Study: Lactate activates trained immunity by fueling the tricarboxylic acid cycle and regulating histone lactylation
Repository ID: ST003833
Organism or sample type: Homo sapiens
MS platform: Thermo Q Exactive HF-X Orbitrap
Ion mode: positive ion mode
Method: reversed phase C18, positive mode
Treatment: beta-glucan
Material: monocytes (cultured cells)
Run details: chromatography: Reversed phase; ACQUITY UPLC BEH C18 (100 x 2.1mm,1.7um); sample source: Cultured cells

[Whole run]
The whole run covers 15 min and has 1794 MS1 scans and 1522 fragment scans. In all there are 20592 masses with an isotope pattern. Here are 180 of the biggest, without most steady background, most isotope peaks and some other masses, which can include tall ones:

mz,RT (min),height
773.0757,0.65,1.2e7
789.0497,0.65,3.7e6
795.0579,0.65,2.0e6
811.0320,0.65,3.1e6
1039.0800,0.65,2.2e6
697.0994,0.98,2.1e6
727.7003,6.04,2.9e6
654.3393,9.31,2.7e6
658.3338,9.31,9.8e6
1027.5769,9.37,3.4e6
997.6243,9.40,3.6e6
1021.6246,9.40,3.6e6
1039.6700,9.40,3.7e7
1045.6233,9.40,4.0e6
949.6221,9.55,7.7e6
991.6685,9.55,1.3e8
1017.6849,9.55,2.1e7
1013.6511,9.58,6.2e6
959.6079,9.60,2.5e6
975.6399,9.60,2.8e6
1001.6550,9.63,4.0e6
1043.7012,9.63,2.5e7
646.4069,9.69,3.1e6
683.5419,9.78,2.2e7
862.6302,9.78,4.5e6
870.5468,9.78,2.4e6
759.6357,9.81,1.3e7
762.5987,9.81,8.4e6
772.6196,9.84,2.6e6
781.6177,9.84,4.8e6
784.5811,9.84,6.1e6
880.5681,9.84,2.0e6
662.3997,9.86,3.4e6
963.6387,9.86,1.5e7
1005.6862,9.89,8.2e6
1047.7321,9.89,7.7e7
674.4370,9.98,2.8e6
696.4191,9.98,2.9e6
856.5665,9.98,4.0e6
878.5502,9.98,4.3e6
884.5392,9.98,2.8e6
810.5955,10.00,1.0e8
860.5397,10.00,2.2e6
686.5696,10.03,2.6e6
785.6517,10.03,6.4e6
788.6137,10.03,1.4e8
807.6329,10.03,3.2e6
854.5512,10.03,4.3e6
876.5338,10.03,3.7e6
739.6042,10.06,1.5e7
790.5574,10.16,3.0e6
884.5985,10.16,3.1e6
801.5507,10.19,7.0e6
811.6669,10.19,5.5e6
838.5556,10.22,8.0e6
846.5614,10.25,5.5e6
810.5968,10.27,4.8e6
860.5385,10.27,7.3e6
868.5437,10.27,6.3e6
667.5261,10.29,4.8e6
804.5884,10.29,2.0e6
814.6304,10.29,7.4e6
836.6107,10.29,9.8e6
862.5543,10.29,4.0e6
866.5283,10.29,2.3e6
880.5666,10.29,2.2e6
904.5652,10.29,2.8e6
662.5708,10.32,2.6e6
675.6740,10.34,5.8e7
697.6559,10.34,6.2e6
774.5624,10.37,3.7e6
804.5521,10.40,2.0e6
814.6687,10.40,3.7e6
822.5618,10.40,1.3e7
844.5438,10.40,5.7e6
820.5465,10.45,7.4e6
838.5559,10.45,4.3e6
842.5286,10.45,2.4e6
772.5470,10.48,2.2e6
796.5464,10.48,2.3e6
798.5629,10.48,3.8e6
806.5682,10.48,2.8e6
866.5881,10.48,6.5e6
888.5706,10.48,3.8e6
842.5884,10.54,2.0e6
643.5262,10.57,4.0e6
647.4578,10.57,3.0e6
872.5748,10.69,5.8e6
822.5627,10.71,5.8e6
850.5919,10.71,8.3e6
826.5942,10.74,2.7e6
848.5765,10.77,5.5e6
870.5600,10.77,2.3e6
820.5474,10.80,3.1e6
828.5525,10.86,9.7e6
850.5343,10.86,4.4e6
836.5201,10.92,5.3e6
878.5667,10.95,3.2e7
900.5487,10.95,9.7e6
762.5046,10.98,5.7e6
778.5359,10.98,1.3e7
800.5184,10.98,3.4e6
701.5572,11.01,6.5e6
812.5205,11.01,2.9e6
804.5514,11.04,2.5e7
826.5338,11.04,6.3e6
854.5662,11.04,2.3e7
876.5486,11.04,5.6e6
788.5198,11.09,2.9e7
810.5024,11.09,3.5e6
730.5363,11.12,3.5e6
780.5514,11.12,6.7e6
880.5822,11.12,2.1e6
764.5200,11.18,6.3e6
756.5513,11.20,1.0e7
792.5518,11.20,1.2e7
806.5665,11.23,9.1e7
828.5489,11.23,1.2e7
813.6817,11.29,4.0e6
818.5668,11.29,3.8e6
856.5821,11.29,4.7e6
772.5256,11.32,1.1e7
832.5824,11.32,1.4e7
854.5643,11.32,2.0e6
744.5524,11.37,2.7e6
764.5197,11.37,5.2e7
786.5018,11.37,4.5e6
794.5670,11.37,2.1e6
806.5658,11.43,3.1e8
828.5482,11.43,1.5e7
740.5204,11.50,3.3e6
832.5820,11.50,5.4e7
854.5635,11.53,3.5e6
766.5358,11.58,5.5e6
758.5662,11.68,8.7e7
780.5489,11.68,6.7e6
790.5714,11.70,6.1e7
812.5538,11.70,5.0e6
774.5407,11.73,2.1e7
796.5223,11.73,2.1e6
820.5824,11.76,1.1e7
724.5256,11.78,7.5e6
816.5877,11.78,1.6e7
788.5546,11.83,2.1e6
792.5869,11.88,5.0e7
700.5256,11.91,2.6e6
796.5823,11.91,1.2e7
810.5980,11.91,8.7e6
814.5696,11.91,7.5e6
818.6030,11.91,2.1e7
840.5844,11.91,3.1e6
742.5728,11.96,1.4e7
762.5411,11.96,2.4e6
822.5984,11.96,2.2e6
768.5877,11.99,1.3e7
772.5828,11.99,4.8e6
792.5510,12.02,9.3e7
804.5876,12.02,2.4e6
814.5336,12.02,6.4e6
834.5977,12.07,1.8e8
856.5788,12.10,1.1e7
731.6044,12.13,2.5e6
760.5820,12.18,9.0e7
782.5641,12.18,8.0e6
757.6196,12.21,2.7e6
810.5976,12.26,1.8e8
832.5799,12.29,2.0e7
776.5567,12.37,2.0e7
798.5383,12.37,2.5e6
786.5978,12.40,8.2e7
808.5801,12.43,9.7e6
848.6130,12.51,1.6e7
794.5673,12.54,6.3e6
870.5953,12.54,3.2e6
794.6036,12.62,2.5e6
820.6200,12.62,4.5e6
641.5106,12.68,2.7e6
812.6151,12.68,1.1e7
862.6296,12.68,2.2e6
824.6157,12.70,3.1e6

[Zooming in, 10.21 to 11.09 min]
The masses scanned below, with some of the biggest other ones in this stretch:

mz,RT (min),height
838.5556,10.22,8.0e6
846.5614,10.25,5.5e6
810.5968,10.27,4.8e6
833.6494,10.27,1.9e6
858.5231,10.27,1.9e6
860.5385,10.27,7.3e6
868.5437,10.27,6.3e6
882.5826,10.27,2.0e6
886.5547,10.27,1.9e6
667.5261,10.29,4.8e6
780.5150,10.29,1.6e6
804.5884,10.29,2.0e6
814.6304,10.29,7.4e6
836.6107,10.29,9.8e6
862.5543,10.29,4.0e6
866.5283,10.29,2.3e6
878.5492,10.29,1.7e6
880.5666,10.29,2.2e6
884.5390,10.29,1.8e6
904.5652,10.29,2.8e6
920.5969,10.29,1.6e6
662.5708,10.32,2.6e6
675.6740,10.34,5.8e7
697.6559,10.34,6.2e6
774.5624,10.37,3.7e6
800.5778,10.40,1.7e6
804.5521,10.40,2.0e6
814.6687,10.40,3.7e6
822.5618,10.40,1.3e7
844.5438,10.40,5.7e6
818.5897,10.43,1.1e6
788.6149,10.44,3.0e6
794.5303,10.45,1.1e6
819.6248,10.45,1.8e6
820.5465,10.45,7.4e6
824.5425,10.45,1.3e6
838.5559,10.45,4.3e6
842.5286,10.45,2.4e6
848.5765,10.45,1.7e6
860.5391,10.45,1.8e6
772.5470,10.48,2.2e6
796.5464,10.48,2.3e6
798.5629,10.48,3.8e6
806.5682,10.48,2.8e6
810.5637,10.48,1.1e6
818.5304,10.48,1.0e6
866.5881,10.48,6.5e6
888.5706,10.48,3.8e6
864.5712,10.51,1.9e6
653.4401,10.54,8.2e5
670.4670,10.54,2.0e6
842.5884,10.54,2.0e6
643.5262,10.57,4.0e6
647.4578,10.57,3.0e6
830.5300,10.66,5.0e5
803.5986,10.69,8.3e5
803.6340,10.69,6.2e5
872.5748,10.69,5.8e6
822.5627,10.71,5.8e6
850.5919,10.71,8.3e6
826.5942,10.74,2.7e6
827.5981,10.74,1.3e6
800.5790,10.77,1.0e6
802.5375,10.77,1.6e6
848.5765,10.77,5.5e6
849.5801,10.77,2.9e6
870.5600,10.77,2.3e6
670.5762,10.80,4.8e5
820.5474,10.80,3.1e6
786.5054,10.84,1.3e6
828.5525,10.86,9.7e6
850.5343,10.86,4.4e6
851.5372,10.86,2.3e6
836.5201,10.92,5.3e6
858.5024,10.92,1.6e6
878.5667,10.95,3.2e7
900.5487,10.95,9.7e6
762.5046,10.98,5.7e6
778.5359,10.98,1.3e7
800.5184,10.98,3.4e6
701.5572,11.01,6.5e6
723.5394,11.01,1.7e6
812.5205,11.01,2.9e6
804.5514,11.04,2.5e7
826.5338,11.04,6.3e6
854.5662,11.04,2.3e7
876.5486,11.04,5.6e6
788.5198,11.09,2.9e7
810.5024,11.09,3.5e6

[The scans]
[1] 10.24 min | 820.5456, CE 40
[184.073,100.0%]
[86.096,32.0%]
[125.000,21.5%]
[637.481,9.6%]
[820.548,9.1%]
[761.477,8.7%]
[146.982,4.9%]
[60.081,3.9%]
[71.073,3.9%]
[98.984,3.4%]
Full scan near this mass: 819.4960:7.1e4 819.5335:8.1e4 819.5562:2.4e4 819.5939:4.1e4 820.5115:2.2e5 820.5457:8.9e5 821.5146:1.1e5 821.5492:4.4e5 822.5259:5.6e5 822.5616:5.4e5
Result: Ion formula C44H80NNaO9P+; adduct and structure open. Class: Glycerophospholipids. Another ion of the same compound would help confirm this.
Peak formulas, by exact mass: 820.548 precursor; 761.477 C41H71NaO9P+ (loss of C3H9N); 146.982 C2H5NaO4P+; 86.096 C5H12N+

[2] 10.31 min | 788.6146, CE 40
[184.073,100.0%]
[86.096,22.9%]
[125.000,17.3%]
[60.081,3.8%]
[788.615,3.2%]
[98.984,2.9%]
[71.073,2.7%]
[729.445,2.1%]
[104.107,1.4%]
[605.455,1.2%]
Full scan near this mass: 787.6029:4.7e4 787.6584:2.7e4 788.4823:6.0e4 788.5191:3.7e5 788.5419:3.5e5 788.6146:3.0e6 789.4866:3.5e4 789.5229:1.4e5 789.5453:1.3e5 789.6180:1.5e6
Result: [M+H]+ of PC 36:1, C44H86NO8P (rule-based lipid annotation). Sum composition; the individual chains are not resolved.
Peak formulas, by exact mass: 788.615 precursor; 86.096 C5H12N+

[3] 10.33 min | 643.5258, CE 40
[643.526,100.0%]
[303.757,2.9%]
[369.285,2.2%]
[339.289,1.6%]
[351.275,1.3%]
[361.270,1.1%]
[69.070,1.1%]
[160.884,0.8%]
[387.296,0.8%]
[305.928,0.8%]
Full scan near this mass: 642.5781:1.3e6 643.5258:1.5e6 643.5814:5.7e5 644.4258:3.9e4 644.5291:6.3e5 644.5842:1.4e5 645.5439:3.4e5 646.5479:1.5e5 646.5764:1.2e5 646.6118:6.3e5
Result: Ion formula C39H72NaO5+; adduct and structure open. This scan alone may not settle the call.

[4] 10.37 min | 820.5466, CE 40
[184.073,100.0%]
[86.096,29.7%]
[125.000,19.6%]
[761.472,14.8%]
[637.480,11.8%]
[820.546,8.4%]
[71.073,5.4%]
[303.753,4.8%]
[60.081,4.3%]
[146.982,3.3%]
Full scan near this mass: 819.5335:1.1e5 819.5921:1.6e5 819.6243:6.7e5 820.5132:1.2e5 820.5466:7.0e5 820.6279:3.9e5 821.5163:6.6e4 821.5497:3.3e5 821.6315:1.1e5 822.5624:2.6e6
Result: Ion formula probably C44H80NNaO9P+. Another ion of the same compound would help confirm this.
Peak formulas, by exact mass: 820.546 precursor; 761.472 C41H71NaO9P+ (loss of C3H9N); 86.096 C5H12N+; 60.081 C3H10N+

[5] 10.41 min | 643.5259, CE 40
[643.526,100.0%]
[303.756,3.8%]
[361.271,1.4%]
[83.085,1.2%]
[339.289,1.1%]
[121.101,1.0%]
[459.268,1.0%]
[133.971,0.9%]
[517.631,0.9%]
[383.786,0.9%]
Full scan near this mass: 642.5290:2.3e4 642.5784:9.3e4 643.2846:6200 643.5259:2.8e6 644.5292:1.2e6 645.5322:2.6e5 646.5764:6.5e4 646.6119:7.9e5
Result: Ion formula C39H72NaO5+; adduct and structure open. This scan alone may not settle the call.

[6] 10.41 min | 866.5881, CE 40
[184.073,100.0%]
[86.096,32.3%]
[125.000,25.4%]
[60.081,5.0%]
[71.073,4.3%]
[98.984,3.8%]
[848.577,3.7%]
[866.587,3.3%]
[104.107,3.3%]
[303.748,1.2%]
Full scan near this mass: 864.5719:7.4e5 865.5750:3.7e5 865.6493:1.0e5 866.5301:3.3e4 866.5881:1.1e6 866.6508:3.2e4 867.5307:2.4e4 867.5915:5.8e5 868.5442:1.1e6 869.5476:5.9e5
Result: A weak lead: PC 40:6;O2, C48H84NO10P, [M+H]+.
Peak formulas, by exact mass: 866.587 precursor; 86.096 C5H12N+; 60.081 C3H10N+

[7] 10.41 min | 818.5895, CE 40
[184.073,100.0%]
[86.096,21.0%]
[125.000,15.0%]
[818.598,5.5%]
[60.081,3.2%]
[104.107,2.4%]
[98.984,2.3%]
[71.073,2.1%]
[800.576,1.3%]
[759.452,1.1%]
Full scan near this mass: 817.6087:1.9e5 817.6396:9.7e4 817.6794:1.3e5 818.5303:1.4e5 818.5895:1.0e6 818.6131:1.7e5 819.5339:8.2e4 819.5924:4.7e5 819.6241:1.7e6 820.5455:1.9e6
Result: A weak lead: PC 36:2;O2, C44H84NO10P, [M+H]+.
Peak formulas, by exact mass: 818.598 precursor; 86.096 C5H12N+

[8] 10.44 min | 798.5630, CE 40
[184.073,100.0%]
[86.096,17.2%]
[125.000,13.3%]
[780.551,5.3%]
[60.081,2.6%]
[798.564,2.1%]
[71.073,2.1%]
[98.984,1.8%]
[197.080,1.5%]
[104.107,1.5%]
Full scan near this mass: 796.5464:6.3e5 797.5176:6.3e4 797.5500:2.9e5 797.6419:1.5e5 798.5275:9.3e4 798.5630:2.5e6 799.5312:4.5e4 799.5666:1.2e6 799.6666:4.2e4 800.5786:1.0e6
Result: Appears at about the same time as scan 1, and together they fit one molecule, C44H80NO9P, as [M+Na]+ there and [M+H]+ here. Lipid PC 36:4;O (C44H80NO9P, [M+H]+); chains and positions are not fixed.
Peak formulas, by exact mass: 798.564 precursor; 780.551 C44H79NO8P+ (loss of H2O); 86.096 C5H12N+

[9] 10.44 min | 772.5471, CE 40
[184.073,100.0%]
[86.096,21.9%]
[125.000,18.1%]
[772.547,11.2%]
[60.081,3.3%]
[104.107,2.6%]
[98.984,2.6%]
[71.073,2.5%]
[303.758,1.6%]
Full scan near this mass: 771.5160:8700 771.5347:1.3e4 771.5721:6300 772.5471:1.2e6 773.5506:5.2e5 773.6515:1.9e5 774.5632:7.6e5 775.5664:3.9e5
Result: Probably PC 34:3;O, C42H78NO9P, as [M+H]+.
Peak formulas, by exact mass: 772.547 precursor; 86.096 C5H12N+

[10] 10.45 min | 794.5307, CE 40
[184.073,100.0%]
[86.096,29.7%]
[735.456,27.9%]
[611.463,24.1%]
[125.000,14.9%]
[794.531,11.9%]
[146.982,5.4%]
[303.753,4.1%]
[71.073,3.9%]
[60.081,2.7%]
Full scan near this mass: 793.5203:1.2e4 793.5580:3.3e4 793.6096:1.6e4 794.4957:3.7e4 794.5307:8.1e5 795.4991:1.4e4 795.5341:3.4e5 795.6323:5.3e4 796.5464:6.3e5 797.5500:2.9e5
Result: Comes out with scan 9, and the two masses fit one molecule, C42H78NO9P, as [M+H]+ there and [M+Na]+ here. So this ion is probably C42H78NNaO9P+.
Peak formulas, by exact mass: 794.531 precursor; 735.456 C39H69NaO9P+ (loss of C3H9N); 146.982 C2H5NaO4P+; 86.096 C5H12N+

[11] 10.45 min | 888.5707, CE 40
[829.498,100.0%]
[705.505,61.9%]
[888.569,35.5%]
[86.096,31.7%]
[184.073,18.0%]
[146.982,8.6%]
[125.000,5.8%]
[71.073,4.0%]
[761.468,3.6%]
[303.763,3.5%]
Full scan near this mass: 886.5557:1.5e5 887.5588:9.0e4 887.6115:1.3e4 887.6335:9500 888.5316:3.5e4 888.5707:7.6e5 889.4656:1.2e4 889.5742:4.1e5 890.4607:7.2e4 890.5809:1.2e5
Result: Comes out with scan 6, and the two masses fit one molecule, C48H84NO10P, as [M+H]+ there and [M+Na]+ here. A weak lead: PC 40:6;O2, C48H84NO10P, [M+Na]+.
Peak formulas, by exact mass: 888.569 precursor; 829.498 C45H75NaO10P+ (loss of C3H9N); 146.982 C2H5NaO4P+; 86.096 C5H12N+

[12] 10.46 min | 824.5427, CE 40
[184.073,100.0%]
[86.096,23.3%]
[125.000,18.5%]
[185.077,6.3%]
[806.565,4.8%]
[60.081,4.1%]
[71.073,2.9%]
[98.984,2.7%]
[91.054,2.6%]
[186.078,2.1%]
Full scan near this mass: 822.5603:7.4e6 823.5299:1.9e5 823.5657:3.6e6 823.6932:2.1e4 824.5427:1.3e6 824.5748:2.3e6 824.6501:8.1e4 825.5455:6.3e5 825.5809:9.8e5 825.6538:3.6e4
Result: Ion formula probably C45H79NO10P+. The spectrum may be mixed.
Peak formulas, by exact mass: 86.096 C5H12N+; 60.081 C3H10N+

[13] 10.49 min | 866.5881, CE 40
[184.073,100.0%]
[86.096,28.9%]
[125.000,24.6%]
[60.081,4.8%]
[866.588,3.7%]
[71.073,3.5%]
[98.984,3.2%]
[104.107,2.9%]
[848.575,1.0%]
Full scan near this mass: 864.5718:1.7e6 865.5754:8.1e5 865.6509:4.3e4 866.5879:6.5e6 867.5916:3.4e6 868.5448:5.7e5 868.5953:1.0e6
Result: A weak lead: PC 40:6;O2, C48H84NO10P, [M+H]+.
Peak formulas, by exact mass: 866.588 precursor; 86.096 C5H12N+; 60.081 C3H10N+

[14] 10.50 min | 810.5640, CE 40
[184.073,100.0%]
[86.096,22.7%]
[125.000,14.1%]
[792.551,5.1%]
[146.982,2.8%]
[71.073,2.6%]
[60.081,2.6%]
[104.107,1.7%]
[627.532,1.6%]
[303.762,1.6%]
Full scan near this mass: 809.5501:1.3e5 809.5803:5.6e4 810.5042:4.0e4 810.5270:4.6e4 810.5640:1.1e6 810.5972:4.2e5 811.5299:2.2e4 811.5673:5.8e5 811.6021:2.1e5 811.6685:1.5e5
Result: Ion formula probably C45H81NO9P+.
Peak formulas, by exact mass: 792.551 C45H79NO8P+ (loss of H2O); 86.096 C5H12N+

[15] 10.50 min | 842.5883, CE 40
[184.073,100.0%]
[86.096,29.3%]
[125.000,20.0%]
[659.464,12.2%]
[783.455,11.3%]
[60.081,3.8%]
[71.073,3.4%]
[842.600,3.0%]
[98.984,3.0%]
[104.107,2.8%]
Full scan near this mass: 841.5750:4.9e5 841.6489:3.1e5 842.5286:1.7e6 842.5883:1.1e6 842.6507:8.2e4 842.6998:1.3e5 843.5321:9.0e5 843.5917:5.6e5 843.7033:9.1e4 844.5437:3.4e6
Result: A weak lead: PC 38:4;O2, C46H84NO10P, [M+H]+. The spectrum may be mixed.
Peak formulas, by exact mass: 842.600 precursor; 659.464 C36H68O8P+; 86.096 C5H12N+

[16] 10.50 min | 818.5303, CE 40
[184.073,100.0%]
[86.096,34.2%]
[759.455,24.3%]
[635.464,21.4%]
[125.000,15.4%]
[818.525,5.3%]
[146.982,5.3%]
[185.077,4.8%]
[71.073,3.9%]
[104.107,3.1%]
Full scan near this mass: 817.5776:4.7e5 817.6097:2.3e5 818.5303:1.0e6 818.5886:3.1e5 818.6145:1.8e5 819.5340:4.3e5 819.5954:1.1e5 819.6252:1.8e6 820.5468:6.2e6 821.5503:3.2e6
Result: Ion formula probably C46H77NO9P+. Another ion of the same compound would help confirm this.
Peak formulas, by exact mass: 818.525 precursor; 86.096 C5H12N+

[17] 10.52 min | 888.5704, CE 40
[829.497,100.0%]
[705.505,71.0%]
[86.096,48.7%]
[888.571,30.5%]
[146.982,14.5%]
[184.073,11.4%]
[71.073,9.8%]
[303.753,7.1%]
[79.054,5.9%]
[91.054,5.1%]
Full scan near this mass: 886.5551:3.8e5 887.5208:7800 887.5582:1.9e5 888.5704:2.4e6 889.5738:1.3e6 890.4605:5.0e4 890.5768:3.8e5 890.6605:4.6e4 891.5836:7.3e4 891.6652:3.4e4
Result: Appears at about the same time as scan 6, and the two masses fit one molecule, C48H84NO10P, as [M+H]+ there and [M+Na]+ here. That would make the ion C48H84NNaO10P+.
Peak formulas, by exact mass: 888.571 precursor; 829.497 C45H75NaO10P+ (loss of C3H9N); 146.982 C2H5NaO4P+; 91.054 C7H7+; 86.096 C5H12N+; 79.054 C6H7+

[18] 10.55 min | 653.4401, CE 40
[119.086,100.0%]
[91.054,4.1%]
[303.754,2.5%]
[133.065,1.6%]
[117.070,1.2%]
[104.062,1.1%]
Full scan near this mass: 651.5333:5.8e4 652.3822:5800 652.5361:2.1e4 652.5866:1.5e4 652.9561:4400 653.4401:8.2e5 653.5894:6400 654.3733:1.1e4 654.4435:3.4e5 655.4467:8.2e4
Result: Ion formula probably C40H61O7+. Another ion of the same compound would help confirm this.
Peak formulas, by exact mass: 119.086 C9H11+; 91.054 C7H7+

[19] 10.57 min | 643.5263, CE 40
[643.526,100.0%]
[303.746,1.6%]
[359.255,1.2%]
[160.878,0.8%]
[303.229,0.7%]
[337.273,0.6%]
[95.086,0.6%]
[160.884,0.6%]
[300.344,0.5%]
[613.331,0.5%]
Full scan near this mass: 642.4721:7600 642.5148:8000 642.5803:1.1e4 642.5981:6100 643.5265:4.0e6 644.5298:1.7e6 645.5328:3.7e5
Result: Ion formula C39H72NaO5+; adduct and structure open. This scan alone may not settle the call.

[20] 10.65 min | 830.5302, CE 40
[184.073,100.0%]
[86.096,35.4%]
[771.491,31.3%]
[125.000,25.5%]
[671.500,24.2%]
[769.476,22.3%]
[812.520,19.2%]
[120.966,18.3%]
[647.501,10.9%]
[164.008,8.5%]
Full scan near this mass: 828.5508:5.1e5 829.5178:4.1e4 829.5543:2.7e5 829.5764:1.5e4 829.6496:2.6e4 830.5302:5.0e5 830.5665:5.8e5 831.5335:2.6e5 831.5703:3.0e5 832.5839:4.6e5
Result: Small ions: 86.096 C5H12N+. No confident formula. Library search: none. The spectrum may be mixed.

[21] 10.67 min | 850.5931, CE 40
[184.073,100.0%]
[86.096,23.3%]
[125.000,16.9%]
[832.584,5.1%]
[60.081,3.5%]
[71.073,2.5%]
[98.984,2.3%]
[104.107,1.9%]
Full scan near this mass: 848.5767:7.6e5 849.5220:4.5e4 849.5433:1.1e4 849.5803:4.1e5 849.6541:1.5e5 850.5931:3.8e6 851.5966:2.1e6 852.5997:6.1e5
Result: Likely formula C48H84NO9P ([M+H]+, ion C48H85NO9P+).
Peak formulas, by exact mass: 832.584 C48H83NO8P+ (loss of H2O); 86.096 C5H12N+

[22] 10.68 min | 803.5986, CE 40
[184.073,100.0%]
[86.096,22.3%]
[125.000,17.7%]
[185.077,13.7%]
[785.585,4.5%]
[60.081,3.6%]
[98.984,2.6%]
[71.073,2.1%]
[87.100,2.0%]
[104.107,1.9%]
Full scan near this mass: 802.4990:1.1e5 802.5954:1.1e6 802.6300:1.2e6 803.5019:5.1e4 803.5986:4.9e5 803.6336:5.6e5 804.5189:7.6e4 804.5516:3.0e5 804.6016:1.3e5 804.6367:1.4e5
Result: Probably PC 36:2;O, C44H84NO9P, as [M+H]+. The selected precursor is its M+1 isotope peak. The spectrum may be mixed.

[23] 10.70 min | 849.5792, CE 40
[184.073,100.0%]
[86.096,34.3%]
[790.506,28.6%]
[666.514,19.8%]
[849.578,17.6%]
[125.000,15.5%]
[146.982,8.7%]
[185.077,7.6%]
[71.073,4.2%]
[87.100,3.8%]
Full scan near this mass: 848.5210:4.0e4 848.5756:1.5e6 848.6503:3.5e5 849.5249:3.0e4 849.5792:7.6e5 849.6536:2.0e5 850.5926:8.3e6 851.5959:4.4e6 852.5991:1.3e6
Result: Probably PC 40:7;O, C48H82NO9P, as [M+H]+. The selected precursor is its M+1 isotope peak.

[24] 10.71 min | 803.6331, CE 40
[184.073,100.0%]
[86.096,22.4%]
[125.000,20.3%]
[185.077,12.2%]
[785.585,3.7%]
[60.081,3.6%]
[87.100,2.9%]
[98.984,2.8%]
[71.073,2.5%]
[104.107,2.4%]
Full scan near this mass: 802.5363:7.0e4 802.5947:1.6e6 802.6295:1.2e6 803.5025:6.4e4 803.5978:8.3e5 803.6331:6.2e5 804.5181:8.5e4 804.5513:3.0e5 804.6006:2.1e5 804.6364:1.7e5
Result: Lipid PC 37:1 (C45H88NO8P, [M+H]+); chains and positions are not fixed. The selected precursor is its M+1 isotope peak. The spectrum may be mixed.

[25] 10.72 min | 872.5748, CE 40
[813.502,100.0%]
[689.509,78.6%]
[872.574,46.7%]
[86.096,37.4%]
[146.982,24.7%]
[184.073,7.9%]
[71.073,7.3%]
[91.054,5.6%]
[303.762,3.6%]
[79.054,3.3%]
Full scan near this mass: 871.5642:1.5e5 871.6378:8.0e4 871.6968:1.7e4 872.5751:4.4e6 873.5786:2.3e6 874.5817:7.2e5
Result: Comes out with scan 21, and together they fit one molecule, C48H84NO9P, as [M+H]+ there and [M+Na]+ here. A weak lead: PC 40:6;O, C48H84NO9P, [M+Na]+.
Peak formulas, by exact mass: 872.574 precursor; 813.502 C45H75NaO9P+ (loss of C3H9N); 146.982 C2H5NaO4P+; 91.054 C7H7+; 86.096 C5H12N+

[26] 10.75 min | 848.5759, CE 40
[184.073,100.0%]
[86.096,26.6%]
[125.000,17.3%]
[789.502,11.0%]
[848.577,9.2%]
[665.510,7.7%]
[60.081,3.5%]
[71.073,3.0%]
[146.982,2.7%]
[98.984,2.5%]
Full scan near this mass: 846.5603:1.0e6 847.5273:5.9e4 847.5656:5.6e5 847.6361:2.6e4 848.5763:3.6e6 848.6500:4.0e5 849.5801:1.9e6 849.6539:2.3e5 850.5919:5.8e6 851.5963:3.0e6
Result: Ion formula probably C46H84NNaO9P+. Another ion of the same compound would help confirm this.
Peak formulas, by exact mass: 848.577 precursor; 789.502 C43H75NaO9P+ (loss of C3H9N); 86.096 C5H12N+

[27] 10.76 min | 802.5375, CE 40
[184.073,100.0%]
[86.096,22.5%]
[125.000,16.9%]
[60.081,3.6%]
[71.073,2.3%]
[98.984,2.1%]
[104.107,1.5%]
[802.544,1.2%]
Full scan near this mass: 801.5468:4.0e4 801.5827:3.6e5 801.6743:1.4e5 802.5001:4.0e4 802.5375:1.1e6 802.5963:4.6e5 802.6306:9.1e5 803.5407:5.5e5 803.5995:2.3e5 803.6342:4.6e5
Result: Likely formula C46H76NO8P ([M+H]+, ion C46H77NO8P+). The spectrum may be mixed.
Peak formulas, by exact mass: 802.544 precursor; 86.096 C5H12N+

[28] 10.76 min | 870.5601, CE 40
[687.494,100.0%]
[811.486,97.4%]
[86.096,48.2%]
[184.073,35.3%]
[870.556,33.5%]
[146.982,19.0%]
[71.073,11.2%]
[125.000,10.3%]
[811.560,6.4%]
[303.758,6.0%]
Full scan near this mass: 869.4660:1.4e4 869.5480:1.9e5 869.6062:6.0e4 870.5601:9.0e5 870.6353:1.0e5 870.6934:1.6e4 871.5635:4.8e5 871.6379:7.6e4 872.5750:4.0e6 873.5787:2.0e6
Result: Elutes with scan 26, and together they fit one molecule, C46H84NO9P, as [M+Na]+ there and [M+2Na-H]+ here. Without that clue: A weak lead: PC 40:7;O, C48H82NO9P, [M+Na]+.
Peak formulas, by exact mass: 870.556 precursor; 811.560 C47H81NaO7P+ (loss of CHNO2); 811.486 C45H73NaO9P+ (loss of C3H9N); 146.982 C2H5NaO4P+; 86.096 C5H12N+

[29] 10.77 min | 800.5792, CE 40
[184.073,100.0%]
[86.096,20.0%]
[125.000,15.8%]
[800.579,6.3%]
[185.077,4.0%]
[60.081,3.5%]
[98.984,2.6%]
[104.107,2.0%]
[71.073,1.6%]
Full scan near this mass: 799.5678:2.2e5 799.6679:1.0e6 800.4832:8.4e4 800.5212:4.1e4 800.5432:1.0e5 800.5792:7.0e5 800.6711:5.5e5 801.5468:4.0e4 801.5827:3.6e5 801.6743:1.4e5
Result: Ion formula probably C44H83NO9P+. Class: Glycerophospholipids. The spectrum may be mixed.
Peak formulas, by exact mass: 800.579 precursor; 86.096 C5H12N+

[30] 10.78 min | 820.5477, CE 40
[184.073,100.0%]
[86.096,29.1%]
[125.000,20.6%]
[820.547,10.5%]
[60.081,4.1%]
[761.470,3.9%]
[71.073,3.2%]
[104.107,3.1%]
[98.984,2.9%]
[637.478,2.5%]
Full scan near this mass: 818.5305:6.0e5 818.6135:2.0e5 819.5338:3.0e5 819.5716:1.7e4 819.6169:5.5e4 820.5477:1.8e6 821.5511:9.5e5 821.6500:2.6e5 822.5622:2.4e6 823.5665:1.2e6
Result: Ion formula probably C46H79NO9P+. Another ion of the same compound would help confirm this.
Peak formulas, by exact mass: 820.547 precursor; 86.096 C5H12N+; 60.081 C3H10N+

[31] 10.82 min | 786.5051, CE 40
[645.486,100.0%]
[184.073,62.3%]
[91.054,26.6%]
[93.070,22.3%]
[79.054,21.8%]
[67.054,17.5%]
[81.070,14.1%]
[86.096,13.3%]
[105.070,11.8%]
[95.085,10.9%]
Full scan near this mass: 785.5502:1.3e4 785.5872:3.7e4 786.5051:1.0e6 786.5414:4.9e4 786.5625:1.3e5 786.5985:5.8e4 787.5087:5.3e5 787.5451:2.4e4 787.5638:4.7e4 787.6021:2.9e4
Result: Ion formula C45H73NO8P+; adduct and structure open.
Peak formulas, by exact mass: 105.070 C8H9+; 95.085 C7H11+; 93.070 C7H9+; 91.054 C7H7+; 86.096 C5H12N+; 81.070 C6H9+; 79.054 C6H7+; 67.054 C5H7+

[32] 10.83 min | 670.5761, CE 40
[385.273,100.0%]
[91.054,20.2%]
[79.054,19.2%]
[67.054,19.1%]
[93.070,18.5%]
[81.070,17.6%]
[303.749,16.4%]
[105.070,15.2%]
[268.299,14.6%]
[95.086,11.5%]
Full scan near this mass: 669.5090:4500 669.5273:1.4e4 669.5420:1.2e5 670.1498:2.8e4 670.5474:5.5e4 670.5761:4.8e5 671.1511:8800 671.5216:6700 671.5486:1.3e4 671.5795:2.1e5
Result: Likely formula C43H72O4 ([M+NH4]+, ion C43H76NO4+).
Peak formulas, by exact mass: 385.273 C25H37O3+; 268.299 C18H38N+; 105.070 C8H9+; 95.086 C7H11+; 93.070 C7H9+; 91.054 C7H7+; 81.070 C6H9+; 79.054 C6H7+; 67.054 C5H7+

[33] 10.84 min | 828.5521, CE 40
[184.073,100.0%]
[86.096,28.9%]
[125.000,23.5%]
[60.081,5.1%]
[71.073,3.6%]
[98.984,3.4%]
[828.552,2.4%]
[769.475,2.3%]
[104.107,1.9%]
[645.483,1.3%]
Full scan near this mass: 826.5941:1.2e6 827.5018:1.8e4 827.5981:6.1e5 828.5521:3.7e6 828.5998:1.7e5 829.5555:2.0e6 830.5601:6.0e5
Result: Probably PC 40:9, C48H78NO8P, as [M+H]+.
Peak formulas, by exact mass: 828.552 precursor; 86.096 C5H12N+; 60.081 C3H10N+

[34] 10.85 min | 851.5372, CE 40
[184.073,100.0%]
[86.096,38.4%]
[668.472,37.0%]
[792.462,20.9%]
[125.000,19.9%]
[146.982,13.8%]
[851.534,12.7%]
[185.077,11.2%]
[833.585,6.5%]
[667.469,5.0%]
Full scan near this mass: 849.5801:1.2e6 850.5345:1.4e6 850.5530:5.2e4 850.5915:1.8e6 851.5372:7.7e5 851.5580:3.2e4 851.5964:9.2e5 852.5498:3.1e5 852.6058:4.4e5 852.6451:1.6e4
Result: Ion formula C48H78NNaO8P+; adduct and structure open. The selected precursor is its M+1 isotope peak. The spectrum may be mixed.

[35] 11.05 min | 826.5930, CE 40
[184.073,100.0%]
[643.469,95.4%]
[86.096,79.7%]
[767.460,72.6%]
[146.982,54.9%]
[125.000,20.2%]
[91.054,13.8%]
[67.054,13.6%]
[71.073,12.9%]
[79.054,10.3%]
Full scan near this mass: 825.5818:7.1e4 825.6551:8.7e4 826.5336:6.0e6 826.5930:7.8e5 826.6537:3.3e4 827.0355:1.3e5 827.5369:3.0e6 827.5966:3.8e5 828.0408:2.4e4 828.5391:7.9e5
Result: This mass peaks at the same time as that of scan 26, and the two masses fit one molecule, C46H84NO9P, as [M+Na]+ there and [M+H]+ here. Probably PC 38:4;O, C46H84NO9P, as [M+H]+. The spectrum may be mixed.
Peak formulas, by exact mass: 643.469 C36H68O7P+; 91.054 C7H7+; 86.096 C5H12N+; 79.054 C6H7+; 67.054 C5H7+

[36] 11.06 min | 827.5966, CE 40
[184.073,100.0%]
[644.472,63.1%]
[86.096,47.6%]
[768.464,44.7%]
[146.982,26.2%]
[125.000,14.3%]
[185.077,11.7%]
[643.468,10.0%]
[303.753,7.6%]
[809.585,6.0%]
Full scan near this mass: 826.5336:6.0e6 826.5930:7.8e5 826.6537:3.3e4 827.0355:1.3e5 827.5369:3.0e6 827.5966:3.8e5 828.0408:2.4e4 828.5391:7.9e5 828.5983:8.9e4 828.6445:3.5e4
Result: Probably PC 38:4;O, C46H84NO9P, as [M+H]+. The selected precursor is its M+1 isotope peak. The spectrum may be mixed.

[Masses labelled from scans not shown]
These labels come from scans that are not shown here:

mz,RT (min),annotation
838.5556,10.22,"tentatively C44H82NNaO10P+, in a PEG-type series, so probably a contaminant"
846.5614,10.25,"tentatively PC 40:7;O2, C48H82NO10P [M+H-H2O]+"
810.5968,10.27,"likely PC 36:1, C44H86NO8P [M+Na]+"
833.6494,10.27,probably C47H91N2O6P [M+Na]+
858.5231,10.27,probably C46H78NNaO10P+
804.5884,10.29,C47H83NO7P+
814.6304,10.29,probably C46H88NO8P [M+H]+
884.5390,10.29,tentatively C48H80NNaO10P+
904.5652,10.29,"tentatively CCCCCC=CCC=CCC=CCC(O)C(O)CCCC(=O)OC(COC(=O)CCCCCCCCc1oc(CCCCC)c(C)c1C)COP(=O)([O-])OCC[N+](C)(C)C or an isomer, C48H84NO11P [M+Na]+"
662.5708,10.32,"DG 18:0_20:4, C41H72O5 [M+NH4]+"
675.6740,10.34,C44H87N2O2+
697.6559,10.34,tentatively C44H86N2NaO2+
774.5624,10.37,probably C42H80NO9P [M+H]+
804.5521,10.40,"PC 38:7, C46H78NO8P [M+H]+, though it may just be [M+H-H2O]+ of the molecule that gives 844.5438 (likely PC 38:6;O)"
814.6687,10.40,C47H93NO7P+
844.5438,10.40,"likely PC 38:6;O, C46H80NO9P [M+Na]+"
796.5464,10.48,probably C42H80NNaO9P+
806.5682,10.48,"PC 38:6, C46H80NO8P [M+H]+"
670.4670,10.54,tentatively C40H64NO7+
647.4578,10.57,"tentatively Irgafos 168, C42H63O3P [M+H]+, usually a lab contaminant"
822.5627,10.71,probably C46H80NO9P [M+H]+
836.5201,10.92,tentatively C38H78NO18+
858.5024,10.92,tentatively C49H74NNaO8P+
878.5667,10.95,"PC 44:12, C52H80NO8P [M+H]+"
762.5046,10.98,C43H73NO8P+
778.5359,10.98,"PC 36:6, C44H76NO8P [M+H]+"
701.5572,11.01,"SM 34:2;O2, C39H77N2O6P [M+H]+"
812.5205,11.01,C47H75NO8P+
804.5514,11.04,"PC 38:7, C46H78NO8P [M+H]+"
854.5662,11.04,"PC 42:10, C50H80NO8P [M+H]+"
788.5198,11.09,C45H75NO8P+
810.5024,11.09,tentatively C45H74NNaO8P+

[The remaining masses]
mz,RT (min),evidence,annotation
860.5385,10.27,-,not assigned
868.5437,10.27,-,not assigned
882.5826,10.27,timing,probably [M+H]+ of the molecule that gives 904.5652 (C48H84NO11P)
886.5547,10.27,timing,probably [M+Na]+ of the molecule that gives 846.5614 (tentatively PC 40:7;O2)
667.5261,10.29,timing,probably [M+Na]+ of the molecule that gives 662.5708 (DG 18:0_20:4)
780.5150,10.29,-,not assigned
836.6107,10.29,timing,probably [M+Na]+ of the molecule that gives 814.6304 (C46H88NO8P)
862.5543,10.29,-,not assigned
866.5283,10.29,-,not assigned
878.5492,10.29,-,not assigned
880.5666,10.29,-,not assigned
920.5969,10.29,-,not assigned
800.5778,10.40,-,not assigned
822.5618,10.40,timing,probably [M+H]+ of the molecule that gives 844.5438 (likely PC 38:6;O)
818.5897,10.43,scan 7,"tentatively PC 36:2;O2, C44H84NO10P [M+H]+"
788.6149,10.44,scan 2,"PC 36:1, C44H86NO8P [M+H]+"
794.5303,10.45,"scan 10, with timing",probably [M+Na]+ of the molecule that gives 772.5470 (likely PC 34:3;O)
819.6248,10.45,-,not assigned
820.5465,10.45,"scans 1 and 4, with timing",probably [M+Na]+ of the molecule that gives 798.5629 (PC 36:4;O)
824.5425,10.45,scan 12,tentatively C45H79NO10P+ (the spectrum may be mixed)
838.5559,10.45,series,"probably a PEG-type polymer or detergent, in a series 44.026 Da apart in neutral mass"
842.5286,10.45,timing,probably [M+2Na-H]+ of the molecule that gives 798.5629 (PC 36:4;O)
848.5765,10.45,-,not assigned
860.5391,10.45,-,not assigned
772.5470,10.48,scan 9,"likely PC 34:3;O, C42H78NO9P [M+H]+"
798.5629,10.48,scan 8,"PC 36:4;O, C44H80NO9P [M+H]+"
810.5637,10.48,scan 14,tentatively C45H81NO9P+
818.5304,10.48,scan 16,tentatively C46H77NO9P+
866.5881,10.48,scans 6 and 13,"tentatively PC 40:6;O2, C48H84NO10P [M+H]+"
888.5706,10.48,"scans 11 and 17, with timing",probably [M+Na]+ of the molecule that gives 866.5881 (tentatively PC 40:6;O2)
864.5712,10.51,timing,probably [M+Na]+ of the molecule that gives 842.5884 (tentatively PC 38:4;O2)
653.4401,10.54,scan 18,tentatively C40H61O7+
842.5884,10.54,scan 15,"tentatively PC 38:4;O2, C46H84NO10P [M+H]+ (the spectrum may be mixed)"
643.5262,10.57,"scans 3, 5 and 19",probably C39H72NaO5+
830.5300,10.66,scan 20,not assigned
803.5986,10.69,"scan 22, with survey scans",probably an isotope peak of 802.5953
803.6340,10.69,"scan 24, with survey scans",probably an isotope peak of 802.6304
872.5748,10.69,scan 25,"tentatively PC 40:6;O, C48H84NO9P [M+Na]+"
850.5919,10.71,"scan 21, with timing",probably [M+H]+ of the molecule that gives 872.5748 (tentatively PC 40:6;O)
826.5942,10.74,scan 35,"likely PC 38:4;O, C46H84NO9P [M+H]+ (the spectrum may be mixed)"
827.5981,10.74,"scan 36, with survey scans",probably an isotope peak of 826.5942
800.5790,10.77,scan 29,tentatively C44H83NO9P+ (the spectrum may be mixed)
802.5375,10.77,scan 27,probably C46H76NO8P [M+H]+ (the spectrum may be mixed)
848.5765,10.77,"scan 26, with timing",probably [M+Na]+ of the molecule that gives 826.5942 (likely PC 38:4;O)
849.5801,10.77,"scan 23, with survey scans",probably an isotope peak of 848.5765
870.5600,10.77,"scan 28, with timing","tentatively PC 40:7;O, C48H82NO9P [M+Na]+, though it may just be [M+2Na-H]+ of the molecule that gives 826.5942 (likely PC 38:4;O)"
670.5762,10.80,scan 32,probably C43H72O4 [M+NH4]+
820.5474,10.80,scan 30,tentatively C46H79NO9P+
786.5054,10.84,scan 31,C45H73NO8P+
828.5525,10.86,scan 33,"likely PC 40:9, C48H78NO8P [M+H]+"
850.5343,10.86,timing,probably [M+Na]+ of the molecule that gives 828.5525 (likely PC 40:9)
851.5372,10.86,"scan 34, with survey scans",probably an isotope peak of 850.5343
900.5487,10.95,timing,probably [M+Na]+ of the molecule that gives 878.5667 (PC 44:12)
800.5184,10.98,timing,probably [M+Na]+ of the molecule that gives 778.5359 (PC 36:6)
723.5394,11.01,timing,probably [M+Na]+ of the molecule that gives 701.5572 (SM 34:2;O2)
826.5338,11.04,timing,probably [M+Na]+ of the molecule that gives 804.5514 (PC 38:7)
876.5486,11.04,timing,probably [M+Na]+ of the molecule that gives 854.5662 (PC 42:10)

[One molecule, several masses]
- At 10.25 min, 2 masses probably come from one molecule, tentatively PC 40:7;O2 (C48H82NO10P): 846.5614 [M+H-H2O]+ and 886.5547 [M+Na]+.
- At 10.29 min, 2 masses probably come from one molecule, tentatively CCCCCC=CCC=CCC=CCC(O)C(O)CCCC(=O)OC(COC(=O)CCCCCCCCc1oc(CCCCC)c(C)c1C)COP(=O)([O-])OCC[N+](C)(C)C or an isomer (C48H84NO11P): 904.5652 [M+Na]+ and 882.5826 [M+H]+.
- At 10.29 min, 2 masses probably come from one molecule, C46H88NO8P: 814.6304 [M+H]+ and 836.6107 [M+Na]+.
- At 10.32 min, 2 masses probably come from one molecule, DG 18:0_20:4 (C41H72O5): 662.5708 [M+NH4]+ and 667.5261 [M+Na]+.
- At 10.40 min, 2 masses probably come from one molecule, likely PC 38:6;O (C46H80NO9P): 844.5438 [M+Na]+ and 822.5618 [M+H]+.
- At 10.48 min, 3 masses probably come from one molecule, PC 36:4;O (C44H80NO9P): 798.5629 [M+H]+, 820.5465 [M+Na]+ and 842.5286 [M+2Na-H]+.
- At 10.48 min, 2 masses probably come from one molecule, likely PC 34:3;O (C42H78NO9P): 772.5470 [M+H]+ and 794.5303 [M+Na]+.
- At 10.48 min, 2 masses probably come from one molecule, tentatively PC 40:6;O2 (C48H84NO10P): 866.5881 [M+H]+ and 888.5706 [M+Na]+.
- At 10.54 min, 2 masses probably come from one molecule, tentatively PC 38:4;O2 (C46H84NO10P): 842.5884 [M+H]+ and 864.5712 [M+Na]+.
- At 10.69 min, 2 masses probably come from one molecule, tentatively PC 40:6;O (C48H84NO9P): 872.5748 [M+Na]+ and 850.5919 [M+H]+.
- At 10.74 min, 2 masses probably come from one molecule, likely PC 38:4;O (C46H84NO9P): 826.5942 [M+H]+ and 848.5765 [M+Na]+.
- At 10.86 min, 2 masses probably come from one molecule, likely PC 40:9 (C48H78NO8P): 828.5525 [M+H]+ and 850.5343 [M+Na]+.
- At 10.95 min, 2 masses probably come from one molecule, PC 44:12 (C52H80NO8P): 878.5667 [M+H]+ and 900.5487 [M+Na]+.
- At 10.98 min, 2 masses probably come from one molecule, PC 36:6 (C44H76NO8P): 778.5359 [M+H]+ and 800.5184 [M+Na]+.
- At 11.01 min, 2 masses probably come from one molecule, SM 34:2;O2 (C39H77N2O6P): 701.5572 [M+H]+ and 723.5394 [M+Na]+.
- At 11.04 min, 2 masses probably come from one molecule, PC 38:7 (C46H78NO8P): 804.5514 [M+H]+ and 826.5338 [M+Na]+.
- At 11.04 min, 2 masses probably come from one molecule, PC 42:10 (C50H80NO8P): 854.5662 [M+H]+ and 876.5486 [M+Na]+.